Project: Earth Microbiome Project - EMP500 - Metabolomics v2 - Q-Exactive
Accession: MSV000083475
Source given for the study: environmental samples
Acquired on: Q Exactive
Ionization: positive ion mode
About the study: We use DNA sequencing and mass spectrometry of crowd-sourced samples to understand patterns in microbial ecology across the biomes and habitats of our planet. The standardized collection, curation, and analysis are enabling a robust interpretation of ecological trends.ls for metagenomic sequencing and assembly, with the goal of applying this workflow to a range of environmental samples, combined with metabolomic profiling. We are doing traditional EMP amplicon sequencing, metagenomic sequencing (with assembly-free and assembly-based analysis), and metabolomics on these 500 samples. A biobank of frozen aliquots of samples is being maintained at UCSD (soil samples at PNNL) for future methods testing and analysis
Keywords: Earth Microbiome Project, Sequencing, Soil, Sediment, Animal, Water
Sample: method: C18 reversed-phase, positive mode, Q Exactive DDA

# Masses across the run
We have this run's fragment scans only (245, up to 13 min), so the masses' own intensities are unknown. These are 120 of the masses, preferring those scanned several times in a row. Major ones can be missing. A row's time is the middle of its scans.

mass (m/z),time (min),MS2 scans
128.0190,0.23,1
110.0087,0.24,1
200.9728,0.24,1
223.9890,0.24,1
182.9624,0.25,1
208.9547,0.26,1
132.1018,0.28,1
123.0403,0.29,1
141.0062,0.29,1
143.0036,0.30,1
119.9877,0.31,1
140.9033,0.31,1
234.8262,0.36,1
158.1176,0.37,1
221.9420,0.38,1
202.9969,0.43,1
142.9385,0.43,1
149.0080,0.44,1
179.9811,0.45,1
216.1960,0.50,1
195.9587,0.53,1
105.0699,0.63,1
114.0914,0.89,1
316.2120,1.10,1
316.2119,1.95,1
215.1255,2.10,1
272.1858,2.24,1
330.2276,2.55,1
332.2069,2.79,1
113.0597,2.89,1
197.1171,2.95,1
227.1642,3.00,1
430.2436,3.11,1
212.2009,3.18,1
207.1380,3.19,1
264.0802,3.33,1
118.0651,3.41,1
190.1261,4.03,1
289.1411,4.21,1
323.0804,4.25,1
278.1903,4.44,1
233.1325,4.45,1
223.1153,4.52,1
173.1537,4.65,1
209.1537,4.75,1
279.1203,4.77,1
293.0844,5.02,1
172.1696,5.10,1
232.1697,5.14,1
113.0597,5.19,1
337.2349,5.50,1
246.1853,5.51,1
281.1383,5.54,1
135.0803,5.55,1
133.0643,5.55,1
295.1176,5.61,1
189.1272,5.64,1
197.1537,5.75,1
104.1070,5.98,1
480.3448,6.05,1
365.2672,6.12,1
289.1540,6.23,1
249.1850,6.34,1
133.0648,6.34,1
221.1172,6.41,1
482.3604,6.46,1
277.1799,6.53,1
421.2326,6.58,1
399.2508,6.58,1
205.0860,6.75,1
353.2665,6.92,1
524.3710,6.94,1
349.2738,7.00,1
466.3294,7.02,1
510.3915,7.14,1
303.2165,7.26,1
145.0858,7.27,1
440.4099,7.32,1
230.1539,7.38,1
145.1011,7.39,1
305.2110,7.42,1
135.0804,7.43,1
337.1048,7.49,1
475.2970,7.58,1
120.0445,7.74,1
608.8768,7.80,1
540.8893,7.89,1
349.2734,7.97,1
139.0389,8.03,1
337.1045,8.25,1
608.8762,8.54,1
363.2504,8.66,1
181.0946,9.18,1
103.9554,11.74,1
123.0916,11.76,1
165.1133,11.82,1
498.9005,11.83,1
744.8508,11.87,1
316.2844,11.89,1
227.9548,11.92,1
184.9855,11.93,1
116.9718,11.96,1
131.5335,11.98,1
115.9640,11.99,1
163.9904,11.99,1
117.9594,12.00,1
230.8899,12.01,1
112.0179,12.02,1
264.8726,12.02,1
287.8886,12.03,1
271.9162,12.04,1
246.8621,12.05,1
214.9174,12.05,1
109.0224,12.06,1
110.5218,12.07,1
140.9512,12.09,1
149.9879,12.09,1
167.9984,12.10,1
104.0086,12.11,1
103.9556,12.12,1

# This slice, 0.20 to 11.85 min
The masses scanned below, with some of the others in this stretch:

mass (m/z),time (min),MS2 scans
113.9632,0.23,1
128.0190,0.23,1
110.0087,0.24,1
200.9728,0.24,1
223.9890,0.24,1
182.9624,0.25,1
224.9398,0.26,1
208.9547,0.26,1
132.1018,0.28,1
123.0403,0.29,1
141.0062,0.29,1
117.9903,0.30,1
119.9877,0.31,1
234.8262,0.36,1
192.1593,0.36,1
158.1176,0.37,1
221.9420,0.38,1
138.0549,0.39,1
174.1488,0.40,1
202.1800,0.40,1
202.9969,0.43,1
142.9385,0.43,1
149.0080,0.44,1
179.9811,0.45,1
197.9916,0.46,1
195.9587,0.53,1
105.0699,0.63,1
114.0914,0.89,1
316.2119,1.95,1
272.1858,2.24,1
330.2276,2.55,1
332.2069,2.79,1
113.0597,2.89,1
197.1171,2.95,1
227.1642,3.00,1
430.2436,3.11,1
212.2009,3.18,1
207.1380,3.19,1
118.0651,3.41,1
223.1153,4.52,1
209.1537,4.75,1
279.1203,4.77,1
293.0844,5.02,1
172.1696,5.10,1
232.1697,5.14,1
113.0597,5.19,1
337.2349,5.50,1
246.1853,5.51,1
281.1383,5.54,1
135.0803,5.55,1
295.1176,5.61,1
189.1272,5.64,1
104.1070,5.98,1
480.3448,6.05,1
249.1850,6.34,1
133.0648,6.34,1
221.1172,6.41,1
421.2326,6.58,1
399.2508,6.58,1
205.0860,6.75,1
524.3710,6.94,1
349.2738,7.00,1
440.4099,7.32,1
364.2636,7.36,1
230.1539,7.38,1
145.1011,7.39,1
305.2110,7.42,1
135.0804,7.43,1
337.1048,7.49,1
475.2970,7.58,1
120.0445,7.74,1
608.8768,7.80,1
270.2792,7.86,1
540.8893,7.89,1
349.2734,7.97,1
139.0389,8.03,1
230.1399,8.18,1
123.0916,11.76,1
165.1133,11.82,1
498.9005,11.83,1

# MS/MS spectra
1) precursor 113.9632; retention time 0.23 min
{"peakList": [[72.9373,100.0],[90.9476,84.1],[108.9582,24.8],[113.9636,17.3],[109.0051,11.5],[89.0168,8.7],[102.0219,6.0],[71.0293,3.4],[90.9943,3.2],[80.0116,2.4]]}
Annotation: Reads as iron adduct ion (FeC2H4NO+).

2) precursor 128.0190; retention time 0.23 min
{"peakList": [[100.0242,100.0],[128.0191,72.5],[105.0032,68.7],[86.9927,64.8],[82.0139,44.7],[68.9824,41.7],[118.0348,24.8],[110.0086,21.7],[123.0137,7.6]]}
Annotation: Reads as magnesium adduct ion (MgC3H6NO3+).

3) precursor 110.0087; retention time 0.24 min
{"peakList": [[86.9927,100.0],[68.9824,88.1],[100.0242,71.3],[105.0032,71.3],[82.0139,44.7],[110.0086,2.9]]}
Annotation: Reads as magnesium adduct ion (MgC3H4NO2+).

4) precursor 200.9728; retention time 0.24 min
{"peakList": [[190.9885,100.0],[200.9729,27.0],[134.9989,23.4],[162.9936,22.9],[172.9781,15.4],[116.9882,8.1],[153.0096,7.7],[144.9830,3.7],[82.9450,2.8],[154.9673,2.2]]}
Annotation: Reads as calcium adduct ion (CaC8H3NO3+).

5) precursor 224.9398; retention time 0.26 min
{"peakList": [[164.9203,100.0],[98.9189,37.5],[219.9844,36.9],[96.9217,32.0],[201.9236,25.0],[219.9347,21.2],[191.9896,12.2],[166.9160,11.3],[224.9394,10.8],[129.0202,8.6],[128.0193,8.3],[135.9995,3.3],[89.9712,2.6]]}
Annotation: Reads as inorganic or metal-containing ion.

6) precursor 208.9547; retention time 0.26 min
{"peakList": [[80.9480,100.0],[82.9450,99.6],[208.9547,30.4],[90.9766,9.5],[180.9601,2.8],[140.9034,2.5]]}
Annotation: Reads as inorganic or metal-containing ion.

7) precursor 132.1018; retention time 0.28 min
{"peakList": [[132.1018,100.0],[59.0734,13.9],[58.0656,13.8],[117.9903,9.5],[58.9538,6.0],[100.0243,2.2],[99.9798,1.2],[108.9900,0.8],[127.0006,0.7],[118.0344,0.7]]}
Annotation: Likely formula C6H13NO2 ([M+H]+, ion C6H14NO2+).
Peaks:
132.1018: C6H14NO2+ (precursor)
58.0656: C3H8N+
Chance of each structure for C6H13NO2 [M+H]+:
Alanine betaine, CC(C(=O)[O-])[N+](C)(C)C: 0.16
none of these: 0.84

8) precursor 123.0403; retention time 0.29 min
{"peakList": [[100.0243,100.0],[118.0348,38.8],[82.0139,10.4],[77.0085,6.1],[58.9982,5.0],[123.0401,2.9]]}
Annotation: Reads as magnesium adduct ion (MgC4H7N2O+).

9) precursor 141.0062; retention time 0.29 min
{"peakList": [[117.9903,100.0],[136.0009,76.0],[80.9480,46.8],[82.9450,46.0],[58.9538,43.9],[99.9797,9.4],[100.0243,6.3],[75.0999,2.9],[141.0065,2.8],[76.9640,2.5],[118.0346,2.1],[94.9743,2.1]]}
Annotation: Reads as magnesium adduct ion (MgC4H6N2Cl+).

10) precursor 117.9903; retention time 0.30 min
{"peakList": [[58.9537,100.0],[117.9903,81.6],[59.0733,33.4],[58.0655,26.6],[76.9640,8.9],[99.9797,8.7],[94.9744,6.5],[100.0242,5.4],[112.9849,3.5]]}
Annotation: Reads as magnesium adduct ion (MgC2H5NOCl+).

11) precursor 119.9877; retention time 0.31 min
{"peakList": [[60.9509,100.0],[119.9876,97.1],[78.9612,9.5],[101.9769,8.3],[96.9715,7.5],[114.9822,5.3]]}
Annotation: Reads as inorganic or metal-containing ion.

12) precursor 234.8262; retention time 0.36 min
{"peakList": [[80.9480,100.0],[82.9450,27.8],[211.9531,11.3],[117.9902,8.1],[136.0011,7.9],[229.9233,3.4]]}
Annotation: Reads as inorganic or metal-containing ion.

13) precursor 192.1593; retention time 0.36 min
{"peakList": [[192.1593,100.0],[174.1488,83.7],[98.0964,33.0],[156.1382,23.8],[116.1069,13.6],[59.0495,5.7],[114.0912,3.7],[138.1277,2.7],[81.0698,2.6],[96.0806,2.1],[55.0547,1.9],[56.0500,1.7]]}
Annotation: Level 2: Triisopropanolamine | C9H21NO3 | [M+H]+ | CC(O)CN(CC(C)O)CC(C)O No standard was run, so an isomer is possible.
Peaks:
192.1593: C9H22NO3+ (precursor)
174.1488: C9H20NO2+
156.1382: C9H18NO+
138.1277: C9H16N+
116.1069: C6H14NO+
114.0912: C6H12NO+
98.0964: C6H12N+
96.0806: C6H10N+
81.0698: C6H9+
59.0495: C3H7O+

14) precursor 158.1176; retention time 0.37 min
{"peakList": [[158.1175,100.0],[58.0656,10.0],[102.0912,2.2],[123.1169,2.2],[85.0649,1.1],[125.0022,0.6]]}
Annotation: Likely formula C8H15NO2 ([M+H]+, ion C8H16NO2+).
Peaks:
158.1175: C8H16NO2+ (precursor)
102.0912: C5H12NO+
85.0649: C5H9O+
58.0656: C3H8N+
Chance of each structure for C8H15NO2 [M+H]+:
N-(3-hydroxypropyl)-3-methylbut-2-enamide, CC(C)=CC(=O)NCCCO: 0.06
N-(3-hydroxypropyl)-2-methylbut-2-enamide, CC=C(C)C(=O)NCCCO: 0.04
none of these: 0.90

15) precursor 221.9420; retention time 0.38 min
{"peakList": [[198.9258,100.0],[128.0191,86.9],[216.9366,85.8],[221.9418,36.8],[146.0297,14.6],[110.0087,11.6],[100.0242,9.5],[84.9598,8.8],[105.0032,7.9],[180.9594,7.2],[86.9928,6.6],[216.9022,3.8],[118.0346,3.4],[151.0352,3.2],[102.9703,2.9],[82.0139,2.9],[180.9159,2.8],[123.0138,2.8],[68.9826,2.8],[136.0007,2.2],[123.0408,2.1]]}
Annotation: Reads as metal adduct ion.

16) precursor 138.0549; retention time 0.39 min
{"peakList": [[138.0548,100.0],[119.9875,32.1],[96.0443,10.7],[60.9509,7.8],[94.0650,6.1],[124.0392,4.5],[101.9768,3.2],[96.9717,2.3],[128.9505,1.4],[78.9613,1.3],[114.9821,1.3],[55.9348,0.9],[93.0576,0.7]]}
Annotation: Composition C7H8NO2+; not identified further.

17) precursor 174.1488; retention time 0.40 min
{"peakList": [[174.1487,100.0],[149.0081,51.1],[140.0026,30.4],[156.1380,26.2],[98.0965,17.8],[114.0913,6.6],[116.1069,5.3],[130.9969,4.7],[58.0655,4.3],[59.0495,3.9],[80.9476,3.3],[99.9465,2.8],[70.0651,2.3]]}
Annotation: Comes out with scan 13, and the two masses fit one molecule, C9H21NO3, as [M+H]+ there and [M+H-H2O]+ here. The ion is then C9H20NO2+.

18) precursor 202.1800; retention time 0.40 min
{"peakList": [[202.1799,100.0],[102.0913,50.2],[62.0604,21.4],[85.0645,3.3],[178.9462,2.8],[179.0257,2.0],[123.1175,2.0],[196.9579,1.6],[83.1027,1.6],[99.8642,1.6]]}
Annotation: [M+H]+ of C11H23NO2, probably 4-Hydroxy-1-(2-hydroxyethyl)-2,2,6,6-tetramethylpiperidine, CC1(C)CC(O)CC(C)(C)N1CCO. Likely class: Piperidines.
Peaks:
202.1799: C11H24NO2+ (precursor)
102.0913: C5H12NO+
85.0645: C5H9O+
62.0604: C2H8NO+
Chance of each structure for C11H23NO2 [M+H]+:
4-Hydroxy-1-(2-hydroxyethyl)-2,2,6,6-tetramethylpiperidine, CC1(C)CC(O)CC(C)(C)N1CCO: 0.78
1-(2-hydroxyethyl)-2,2,5,6-tetramethylpiperidin-4-ol, CC1C(O)CC(C)(C)N(CCO)C1C: 0.04
1-(2-hydroxyethyl)-2,2,5,5-tetramethylpiperidin-4-ol, CC1(C)CN(CCO)C(C)(C)CC1O: 0.04
none of these: 0.14

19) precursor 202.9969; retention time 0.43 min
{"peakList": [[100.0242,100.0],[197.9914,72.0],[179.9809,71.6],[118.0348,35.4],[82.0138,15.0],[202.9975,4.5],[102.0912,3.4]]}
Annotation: Reads as magnesium adduct ion (MgC4H7N2O4S+).

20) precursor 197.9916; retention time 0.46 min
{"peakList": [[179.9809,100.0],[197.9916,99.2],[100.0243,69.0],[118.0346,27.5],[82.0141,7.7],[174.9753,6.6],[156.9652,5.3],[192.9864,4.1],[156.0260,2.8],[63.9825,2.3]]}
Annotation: Neutral losses: H2O to 179.9809, SO3 to 118.0346.

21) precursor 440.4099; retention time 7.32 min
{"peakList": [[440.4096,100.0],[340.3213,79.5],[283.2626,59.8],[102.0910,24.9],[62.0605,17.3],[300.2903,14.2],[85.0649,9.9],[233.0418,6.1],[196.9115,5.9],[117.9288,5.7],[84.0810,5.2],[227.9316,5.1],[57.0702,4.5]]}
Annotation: Likely formula C27H53NO3 ([M+H]+, ion C27H54NO3+). Likely class: Fatty Acyls.
Peaks:
440.4096: C27H54NO3+ (precursor)
340.3213: C21H42NO2+
300.2903: C18H38NO2+
283.2626: C18H35O2+
102.0910: C5H12NO+
85.0649: C5H9O+
84.0810: C5H10N+
62.0605: C2H8NO+
57.0702: C4H9+
Chance of each structure for C27H53NO3 [M+H]+:
CCCCCCCCCCCCCCCC(=O)OCCN1C(C)(C)CC(O)CC1(C)C (in silico): 0.20
none of these: 0.80

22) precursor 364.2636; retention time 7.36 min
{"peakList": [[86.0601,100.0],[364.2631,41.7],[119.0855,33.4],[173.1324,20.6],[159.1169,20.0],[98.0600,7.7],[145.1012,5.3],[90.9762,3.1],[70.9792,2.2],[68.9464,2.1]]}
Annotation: Composition C25H34NO+; not identified further.
Peaks:
364.2631: C25H34NO+ (precursor)
173.1324: C13H17+
159.1169: C12H15+
145.1012: C11H13+
119.0855: C9H11+
98.0600: C5H8NO+
86.0601: C4H8NO+

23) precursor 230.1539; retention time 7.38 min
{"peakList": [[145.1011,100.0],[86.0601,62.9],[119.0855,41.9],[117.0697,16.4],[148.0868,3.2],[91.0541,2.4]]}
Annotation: Composition C15H20NO+; not identified further.
Peaks:
145.1011: C11H13+
119.0855: C9H11+
117.0697: C9H9+
86.0601: C4H8NO+

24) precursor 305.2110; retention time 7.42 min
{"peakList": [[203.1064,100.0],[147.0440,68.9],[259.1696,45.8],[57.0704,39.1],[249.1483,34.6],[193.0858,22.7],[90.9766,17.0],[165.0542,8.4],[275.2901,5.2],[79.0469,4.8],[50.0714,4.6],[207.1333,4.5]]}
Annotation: Composition C19H29O3+; not identified further. Likely class: Cinnamic acids and derivatives.
Peaks:
259.1696: C17H23O2+
249.1483: C15H21O3+
203.1064: C13H15O2+
193.0858: C11H13O3+
165.0542: C9H9O3+
147.0440: C9H7O2+
57.0704: C4H9+

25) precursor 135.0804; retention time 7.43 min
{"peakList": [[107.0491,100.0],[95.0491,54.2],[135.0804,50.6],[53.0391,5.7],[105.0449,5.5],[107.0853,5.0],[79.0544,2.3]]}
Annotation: Composition C9H11O+; not identified further. Likely class: Phenol ethers.
Peaks:
135.0804: C9H11O+ (precursor)
107.0853: C8H11+
107.0491: C7H7O+
95.0491: C6H7O+
53.0391: C4H5+

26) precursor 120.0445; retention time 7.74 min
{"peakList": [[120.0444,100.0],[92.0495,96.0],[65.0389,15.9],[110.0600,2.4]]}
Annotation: C7H7NO2, seen as [M+H-H2O]+; assigned to 2-Aminobenzoic acid, Nc1ccccc1C(=O)O.
Peaks:
120.0444: C7H6NO+ (precursor)
92.0495: C6H6N+
65.0389: C5H5+
Chance of each structure for C7H7NO2 [M+H-H2O]+:
2-Aminobenzoic acid, Nc1ccccc1C(=O)O: 0.94
none of these: 0.06

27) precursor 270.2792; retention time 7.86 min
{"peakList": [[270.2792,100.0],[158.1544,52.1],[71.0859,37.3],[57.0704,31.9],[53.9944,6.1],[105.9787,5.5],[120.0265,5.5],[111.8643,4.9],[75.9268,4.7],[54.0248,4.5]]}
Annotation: Likely formula C17H35NO ([M+H]+, ion C17H36NO+).
Peaks:
270.2792: C17H36NO+ (precursor)
158.1544: C9H20NO+
71.0859: C5H11+
57.0704: C4H9+
Chance of each structure for C17H35NO [M+H]+:
N,N-bis(2-ethylhexyl)formamide, CCCCC(CC)CN(C=O)CC(CC)CCCC: 0.28
N,N-dioctylformamide, CCCCCCCCN(C=O)CCCCCCCC: 0.06
N-octylnonanamide, CCCCCCCCNC(=O)CCCCCCCC: 0.04
none of these: 0.62

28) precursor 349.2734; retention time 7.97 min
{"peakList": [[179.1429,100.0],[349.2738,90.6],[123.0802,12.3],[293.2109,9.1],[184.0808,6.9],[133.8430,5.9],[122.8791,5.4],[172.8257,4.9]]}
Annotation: Composition C22H37O3+; not identified further.
Peaks:
349.2738: C22H37O3+ (precursor)
293.2109: C18H29O3+
179.1429: C12H19O+
123.0802: C8H11O+

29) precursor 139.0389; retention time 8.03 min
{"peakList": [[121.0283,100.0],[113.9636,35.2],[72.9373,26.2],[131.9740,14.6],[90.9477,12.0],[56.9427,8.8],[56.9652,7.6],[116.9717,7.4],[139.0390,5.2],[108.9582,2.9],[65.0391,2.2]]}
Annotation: Likely formula C7H6O3 ([M+H]+, ion C7H7O3+).
Peaks:
139.0390: C7H7O3+ (precursor)
121.0283: C7H5O2+
Chance of each structure for C7H6O3 [M+H]+:
Salicylic acid, O=C(O)c1ccccc1O: 0.48
oxepine-3-carboxylic acid, O=C(O)C1=COC=CC=C1: 0.04
oxepine-4-carboxylic acid, O=C(O)C1=CC=COC=C1: 0.03
none of these: 0.45

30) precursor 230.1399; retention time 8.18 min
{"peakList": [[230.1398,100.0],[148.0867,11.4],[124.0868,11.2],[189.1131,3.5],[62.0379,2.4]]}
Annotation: Composition C12H16N5+; not identified further.
Peaks:
230.1398: C12H16N5+ (precursor)
189.1131: C10H13N4+
148.0867: C8H10N3+
124.0868: C6H10N3+

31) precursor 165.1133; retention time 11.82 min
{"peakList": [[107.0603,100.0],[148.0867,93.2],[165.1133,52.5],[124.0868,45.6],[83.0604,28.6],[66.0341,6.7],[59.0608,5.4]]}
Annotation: Composition C8H13N4+; not identified further.
Peaks:
165.1133: C8H13N4+ (precursor)
148.0867: C8H10N3+
124.0868: C6H10N3+
107.0603: C6H7N2+
83.0604: C4H7N2+
66.0341: C4H4N+
59.0608: C2H7N2+

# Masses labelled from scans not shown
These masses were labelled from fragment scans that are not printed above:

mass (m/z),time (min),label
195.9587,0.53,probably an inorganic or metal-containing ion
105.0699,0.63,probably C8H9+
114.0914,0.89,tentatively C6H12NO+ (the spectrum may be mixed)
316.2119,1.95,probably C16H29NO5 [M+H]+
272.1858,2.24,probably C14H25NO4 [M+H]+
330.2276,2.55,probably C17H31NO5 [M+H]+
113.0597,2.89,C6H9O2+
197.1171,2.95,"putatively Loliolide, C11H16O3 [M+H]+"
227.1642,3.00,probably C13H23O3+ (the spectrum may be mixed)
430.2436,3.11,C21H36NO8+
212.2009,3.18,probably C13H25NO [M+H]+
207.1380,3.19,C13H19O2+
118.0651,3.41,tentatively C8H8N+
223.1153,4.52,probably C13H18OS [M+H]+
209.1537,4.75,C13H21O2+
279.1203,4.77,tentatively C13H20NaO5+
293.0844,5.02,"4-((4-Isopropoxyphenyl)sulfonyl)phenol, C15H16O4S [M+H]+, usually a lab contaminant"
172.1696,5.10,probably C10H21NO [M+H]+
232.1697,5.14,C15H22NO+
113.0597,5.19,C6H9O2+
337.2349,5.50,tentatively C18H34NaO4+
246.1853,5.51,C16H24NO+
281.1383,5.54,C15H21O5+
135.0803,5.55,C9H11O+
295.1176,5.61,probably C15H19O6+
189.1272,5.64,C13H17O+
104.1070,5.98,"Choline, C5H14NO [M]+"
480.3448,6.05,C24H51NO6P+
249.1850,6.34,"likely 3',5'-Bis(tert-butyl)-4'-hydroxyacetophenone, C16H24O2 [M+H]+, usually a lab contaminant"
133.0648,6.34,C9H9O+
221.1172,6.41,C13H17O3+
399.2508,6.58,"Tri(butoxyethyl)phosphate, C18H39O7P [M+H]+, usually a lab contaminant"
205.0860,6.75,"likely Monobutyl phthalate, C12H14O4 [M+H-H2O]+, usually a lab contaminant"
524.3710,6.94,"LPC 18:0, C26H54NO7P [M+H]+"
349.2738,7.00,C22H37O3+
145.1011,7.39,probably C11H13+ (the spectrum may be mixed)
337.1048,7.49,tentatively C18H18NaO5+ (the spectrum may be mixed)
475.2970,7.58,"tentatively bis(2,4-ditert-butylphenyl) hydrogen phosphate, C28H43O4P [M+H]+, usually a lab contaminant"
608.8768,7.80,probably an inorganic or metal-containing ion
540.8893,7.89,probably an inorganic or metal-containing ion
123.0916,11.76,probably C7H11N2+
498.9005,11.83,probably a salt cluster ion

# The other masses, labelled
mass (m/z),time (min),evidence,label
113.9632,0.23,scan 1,probably an iron adduct ion
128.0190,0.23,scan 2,probably a magnesium adduct ion
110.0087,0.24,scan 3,probably a magnesium adduct ion
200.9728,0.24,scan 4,probably a calcium adduct ion
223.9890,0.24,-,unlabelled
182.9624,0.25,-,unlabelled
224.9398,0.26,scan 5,probably an inorganic or metal-containing ion
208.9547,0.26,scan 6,probably an inorganic or metal-containing ion
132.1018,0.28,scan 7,probably C6H13NO2 [M+H]+
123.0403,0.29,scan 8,probably a magnesium adduct ion
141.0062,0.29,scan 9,probably a magnesium adduct ion
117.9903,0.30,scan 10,probably a magnesium adduct ion
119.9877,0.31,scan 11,probably an inorganic or metal-containing ion
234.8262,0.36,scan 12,probably an inorganic or metal-containing ion
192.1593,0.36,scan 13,"putatively Triisopropanolamine, C9H21NO3 [M+H]+, usually a lab contaminant"
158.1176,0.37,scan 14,probably C8H15NO2 [M+H]+
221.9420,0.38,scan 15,probably a metal adduct ion
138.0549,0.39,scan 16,probably C7H8NO2+
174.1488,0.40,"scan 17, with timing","probably [M+H-H2O]+ of the molecule that gives 192.1593 (putatively Triisopropanolamine), usually a lab contaminant"
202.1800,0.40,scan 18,"likely 4-Hydroxy-1-(2-hydroxyethyl)-2,2,6,6-tetramethylpiperidine, C11H23NO2 [M+H]+, usually a lab contaminant"
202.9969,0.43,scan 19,probably a magnesium adduct ion
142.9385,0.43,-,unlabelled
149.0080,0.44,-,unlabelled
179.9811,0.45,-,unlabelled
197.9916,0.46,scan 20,unlabelled
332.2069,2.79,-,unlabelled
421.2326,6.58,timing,"probably [M+Na]+ of the molecule that gives 399.2508 (Tri(butoxyethyl)phosphate), usually a lab contaminant"
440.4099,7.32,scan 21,probably C27H53NO3 [M+H]+
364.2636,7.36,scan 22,C25H34NO+
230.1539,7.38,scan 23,C15H20NO+
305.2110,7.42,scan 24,C19H29O3+
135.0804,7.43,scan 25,C9H11O+
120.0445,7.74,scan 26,"2-Aminobenzoic acid, C7H7NO2 [M+H-H2O]+"
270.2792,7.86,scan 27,probably C17H35NO [M+H]+
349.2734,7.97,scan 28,C22H37O3+
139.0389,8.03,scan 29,probably C7H6O3 [M+H]+
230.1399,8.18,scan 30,C12H16N5+
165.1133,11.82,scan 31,C8H13N4+

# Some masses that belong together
- At 0.36 min, 2 masses probably come from one molecule, putatively Triisopropanolamine (C9H21NO3), usually a lab contaminant: 192.1593 [M+H]+ and 174.1488 [M+H-H2O]+.
- At 6.58 min, 2 masses probably come from one molecule, Tri(butoxyethyl)phosphate (C18H39O7P), usually a lab contaminant: 399.2508 [M+H]+ and 421.2326 [M+Na]+.